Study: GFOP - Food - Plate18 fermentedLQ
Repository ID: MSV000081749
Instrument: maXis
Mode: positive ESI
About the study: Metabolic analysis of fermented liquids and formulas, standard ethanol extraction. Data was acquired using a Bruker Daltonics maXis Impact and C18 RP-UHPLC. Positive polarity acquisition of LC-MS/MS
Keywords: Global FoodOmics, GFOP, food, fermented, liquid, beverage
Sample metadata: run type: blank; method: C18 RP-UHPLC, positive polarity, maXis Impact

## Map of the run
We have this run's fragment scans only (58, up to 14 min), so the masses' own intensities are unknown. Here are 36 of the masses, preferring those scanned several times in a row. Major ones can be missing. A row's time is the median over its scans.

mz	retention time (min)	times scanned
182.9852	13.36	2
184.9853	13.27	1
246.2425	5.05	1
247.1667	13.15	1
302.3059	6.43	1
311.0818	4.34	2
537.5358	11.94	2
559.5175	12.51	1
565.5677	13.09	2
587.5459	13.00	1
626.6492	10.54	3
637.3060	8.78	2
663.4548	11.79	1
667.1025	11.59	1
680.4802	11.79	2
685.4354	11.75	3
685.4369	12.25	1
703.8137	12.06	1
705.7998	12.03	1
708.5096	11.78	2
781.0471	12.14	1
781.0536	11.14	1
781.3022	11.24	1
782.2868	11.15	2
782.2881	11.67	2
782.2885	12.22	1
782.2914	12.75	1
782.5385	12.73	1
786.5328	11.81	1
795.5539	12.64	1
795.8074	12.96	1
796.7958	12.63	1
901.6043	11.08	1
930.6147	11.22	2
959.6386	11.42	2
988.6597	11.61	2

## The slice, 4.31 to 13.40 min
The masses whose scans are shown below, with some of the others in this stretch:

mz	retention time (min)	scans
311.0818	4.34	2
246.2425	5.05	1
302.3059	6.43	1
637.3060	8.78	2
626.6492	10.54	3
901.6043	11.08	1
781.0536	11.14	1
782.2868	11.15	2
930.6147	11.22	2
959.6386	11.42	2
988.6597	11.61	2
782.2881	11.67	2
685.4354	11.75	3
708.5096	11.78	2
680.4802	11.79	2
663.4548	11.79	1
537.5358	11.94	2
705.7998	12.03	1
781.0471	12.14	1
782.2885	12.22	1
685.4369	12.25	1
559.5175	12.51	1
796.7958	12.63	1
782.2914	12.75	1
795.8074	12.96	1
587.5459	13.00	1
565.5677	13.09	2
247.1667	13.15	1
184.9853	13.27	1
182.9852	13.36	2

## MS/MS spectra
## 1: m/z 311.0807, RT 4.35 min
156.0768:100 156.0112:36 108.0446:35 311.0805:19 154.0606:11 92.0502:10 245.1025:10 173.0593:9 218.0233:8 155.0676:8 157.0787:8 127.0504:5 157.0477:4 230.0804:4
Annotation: [M+H]+ of C12H14N4O4S, probably Sulfadimethoxine, COc1cc(NS(=O)(=O)c2ccc(N)cc2)nc(OC)n1. Confidence 0.79. Likely class: Benzene and substituted derivatives.
Peaks: 92.0502 C6H6N+ (*c1ccc(N)cc1) | 108.0446 C6H6NO+ | 127.0504 C5H7N2O2+ | 154.0606 C6H8N3O2+ (*Nc1cc(OC)nc(OC)n1) | 156.0112 C6H6NO2S+ (*S(=O)(=O)c1ccc(N)cc1) | 156.0768 C6H10N3O2+ (*Nc1cc(OC)nc(OC)n1) | 218.0233 C6H8N3O4S+ (*S(=O)(=O)Nc1cc(OC)nc(OC)n1) | 245.1025 C12H13N4O2+ (H2O2S lost) | 311.0805 C12H15N4O4S+ (precursor)
Ranked candidates for C12H14N4O4S [M+H]+: Sulfadimethoxine, COc1cc(NS(=O)(=O)c2ccc(N)cc2)nc(OC)n1 (0.79) | sulphamoprine, COc1cc(OC)nc(NS(=O)(=O)c2ccc(N)cc2)n1 (0.09) | Sulfadoxine, COc1ncnc(NS(=O)(=O)c2ccc(N)cc2)c1OC (0.05) | none of these (0.07)

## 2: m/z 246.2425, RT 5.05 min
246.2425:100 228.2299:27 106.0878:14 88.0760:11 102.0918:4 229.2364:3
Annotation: The ion is C14H32NO2+. This scan alone may not settle the call.

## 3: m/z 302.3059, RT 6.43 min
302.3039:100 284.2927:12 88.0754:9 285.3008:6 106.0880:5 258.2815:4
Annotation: The ion is C18H40NO2+. This scan alone may not settle the call.

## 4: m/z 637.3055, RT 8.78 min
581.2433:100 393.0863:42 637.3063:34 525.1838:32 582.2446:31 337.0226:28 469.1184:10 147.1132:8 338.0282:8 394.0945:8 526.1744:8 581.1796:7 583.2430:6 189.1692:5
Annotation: Best ion formula, uncertain: C33H51O8P2+. Confidence 0.58.
Peaks: 337.0226 C11H15O8P2+ | 393.0863 C15H23O8P2+ | 469.1184 C21H27O8P2+ | 581.2433 C29H43O8P2+ (C4H8 lost) | 637.3063 C33H51O8P2+ (precursor)
Ranked candidates for C33H50O8P2 [M+H]+: CC(C)(C)c1ccc(OP2(=O)OCC3(CO2)COP(=O)(Oc2ccc(C(C)(C)C)cc2C(C)(C)C)OC3)c(C(C)(C)C)c1 (0.47) | none of these (0.53)

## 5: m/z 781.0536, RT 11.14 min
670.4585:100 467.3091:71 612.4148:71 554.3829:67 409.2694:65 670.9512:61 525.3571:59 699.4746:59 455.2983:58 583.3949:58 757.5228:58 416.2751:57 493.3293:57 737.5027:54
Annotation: Best ion formula, uncertain: C34H21O22+. Some main peaks are unassigned, so the spectrum may be mixed.

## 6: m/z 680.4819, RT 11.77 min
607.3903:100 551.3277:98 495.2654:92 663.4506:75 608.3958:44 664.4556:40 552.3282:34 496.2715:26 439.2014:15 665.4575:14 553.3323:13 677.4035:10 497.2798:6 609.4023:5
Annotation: [M+NH4]+ of C42H63O4P, probably Tris(2,4-di-tert-butylphenyl)phosphate, CC(C)(C)c1ccc(OP(=O)(Oc2ccc(C(C)(C)C)cc2C(C)(C)C)Oc2ccc(C(C)(C)C)cc2C(C)(C)C)c(C(C)(C)C)c1. Confidence 0.80. Likely class: Organic phosphoric acids and derivatives.
Peaks: 439.2014 C26H32O4P+ | 495.2654 C30H40O4P+ | 497.2798 C30H42O4P+ | 551.3277 C34H48O4P+ | 607.3903 C38H56O4P+ (C4H11N lost) | 663.4506 C42H64O4P+ (NH3 lost)
Ranked candidates for C42H63O4P [M+NH4]+: Tris(2,4-di-tert-butylphenyl)phosphate, CC(C)(C)c1ccc(OP(=O)(Oc2ccc(C(C)(C)C)cc2C(C)(C)C)Oc2ccc(C(C)(C)C)cc2C(C)(C)C)c(C(C)(C)C)c1 (0.80) | none of these (0.20)

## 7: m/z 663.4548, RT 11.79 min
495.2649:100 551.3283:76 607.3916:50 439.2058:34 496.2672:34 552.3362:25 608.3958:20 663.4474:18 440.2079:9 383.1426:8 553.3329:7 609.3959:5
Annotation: Appears at about the same time as scan 6, and together they fit one molecule, C42H63O4P, as [M+NH4]+ there and [M+H]+ here. Tris(2,4-di-tert-butylphenyl)phosphate, C42H63O4P, [M+H]+, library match (level 2). SMILES CC(C)(C)c1ccc(OP(=O)(Oc2ccc(C(C)(C)C)cc2C(C)(C)C)Oc2ccc(C(C)(C)C)cc2C(C)(C)C)c(C(C)(C)C)c1.
Peaks: 383.1426 C22H24O4P+ | 439.2058 C26H32O4P+ | 495.2649 C30H40O4P+ | 551.3283 C34H48O4P+ | 552.3362 C34H49O4P+• | 607.3916 C38H56O4P+ (C4H8 lost) | 663.4474 C42H64O4P+ (precursor)

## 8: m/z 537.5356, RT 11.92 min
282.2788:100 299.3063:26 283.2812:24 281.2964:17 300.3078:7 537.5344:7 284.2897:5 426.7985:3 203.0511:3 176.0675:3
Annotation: Tentatively N-[2-(hexadecanoylamino)ethyl]hexadecanamide, CCCCCCCCCCCCCCCC(=O)NCCNC(=O)CCCCCCCCCCCCCCC or a related isomer (C34H68N2O2, [M+H]+). This scan alone may not settle the call. Confidence 0.60.
Peaks: 281.2964 C18H37N2+ | 282.2788 C18H36NO+ | 299.3063 C18H39N2O+ | 537.5344 C34H69N2O2+ (precursor)

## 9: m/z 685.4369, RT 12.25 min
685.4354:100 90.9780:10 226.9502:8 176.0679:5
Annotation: Reads as siloxane background ion. This scan alone may not settle the call. Confidence 0.93.

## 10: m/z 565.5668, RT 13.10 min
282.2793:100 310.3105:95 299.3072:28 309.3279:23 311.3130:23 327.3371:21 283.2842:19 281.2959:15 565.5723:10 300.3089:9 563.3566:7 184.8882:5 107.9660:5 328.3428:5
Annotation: [M+H]+ of C36H72N2O2; probably N-[2-(hexadecanoylamino)ethyl]octadecanamide, CCCCCCCCCCCCCCCCCC(=O)NCCNC(=O)CCCCCCCCCCCCCCC or a near isomer. Confidence 0.73.
Peaks: 281.2959 C18H37N2+ | 282.2793 C18H36NO+ | 299.3072 C18H39N2O+ | 309.3279 C20H41N2+ | 310.3105 C20H40NO+ | 327.3371 C20H43N2O+ | 565.5723 C36H73N2O2+ (precursor)

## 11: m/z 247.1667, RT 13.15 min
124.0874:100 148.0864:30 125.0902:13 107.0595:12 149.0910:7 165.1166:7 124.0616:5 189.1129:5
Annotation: Best ion formula, uncertain: C12H19N6+. Confidence 0.74.
Peaks: 107.0595 C6H7N2+ | 124.0874 C6H10N3+ | 148.0864 C8H10N3+ (C4H9N3 lost) | 189.1129 C10H13N4+ (C2H6N2 lost)

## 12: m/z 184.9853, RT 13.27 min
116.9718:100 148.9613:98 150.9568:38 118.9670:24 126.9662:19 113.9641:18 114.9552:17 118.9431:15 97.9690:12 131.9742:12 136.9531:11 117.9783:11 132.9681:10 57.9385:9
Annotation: Reads as inorganic or metal-containing ion. Confidence 0.80.

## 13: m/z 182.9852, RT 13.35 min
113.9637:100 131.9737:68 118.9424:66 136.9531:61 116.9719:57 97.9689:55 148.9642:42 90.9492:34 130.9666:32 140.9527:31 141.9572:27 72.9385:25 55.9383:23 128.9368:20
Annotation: Reads as inorganic or metal-containing ion. Confidence 0.80.

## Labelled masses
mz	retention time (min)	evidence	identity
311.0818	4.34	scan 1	likely Sulfadimethoxine, C12H14N4O4S [M+H]+, often an added standard
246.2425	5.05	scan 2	probably C14H32NO2+
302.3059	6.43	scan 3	probably C18H40NO2+
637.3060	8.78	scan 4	tentatively C33H51O8P2+
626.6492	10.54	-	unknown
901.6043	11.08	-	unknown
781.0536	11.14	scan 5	tentatively C34H21O22+ (the spectrum may be mixed)
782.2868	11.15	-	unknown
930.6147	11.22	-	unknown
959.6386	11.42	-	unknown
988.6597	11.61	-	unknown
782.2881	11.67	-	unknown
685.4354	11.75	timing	probably [M+Na]+ of the molecule that gives 663.4548 (putatively Tris(2,4-di-tert-butylphenyl)phosphate), usually a lab contaminant
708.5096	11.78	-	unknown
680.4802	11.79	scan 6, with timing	probably [M+NH4]+ of the molecule that gives 663.4548 (putatively Tris(2,4-di-tert-butylphenyl)phosphate), usually a lab contaminant
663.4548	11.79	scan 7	putatively Tris(2,4-di-tert-butylphenyl)phosphate, C42H63O4P [M+H]+, usually a lab contaminant
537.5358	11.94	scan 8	tentatively N-[2-(hexadecanoylamino)ethyl]hexadecanamide or an isomer, C34H68N2O2 [M+H]+, usually a lab contaminant
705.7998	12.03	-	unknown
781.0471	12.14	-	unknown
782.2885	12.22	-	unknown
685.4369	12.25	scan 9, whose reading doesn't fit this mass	unknown
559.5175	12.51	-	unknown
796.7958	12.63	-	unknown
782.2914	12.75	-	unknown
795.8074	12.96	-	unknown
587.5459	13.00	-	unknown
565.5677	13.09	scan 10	likely N-[2-(hexadecanoylamino)ethyl]octadecanamide or an isomer, C36H72N2O2 [M+H]+, usually a lab contaminant
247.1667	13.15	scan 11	tentatively C12H19N6+
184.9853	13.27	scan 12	probably an inorganic or metal-containing ion
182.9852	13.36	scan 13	probably an inorganic or metal-containing ion

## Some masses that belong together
- At 11.79 min, 3 masses probably come from one molecule, putatively Tris(2,4-di-tert-butylphenyl)phosphate (C42H63O4P), usually a lab contaminant: 663.4548 [M+H]+, 685.4354 [M+Na]+ and 680.4802 [M+NH4]+.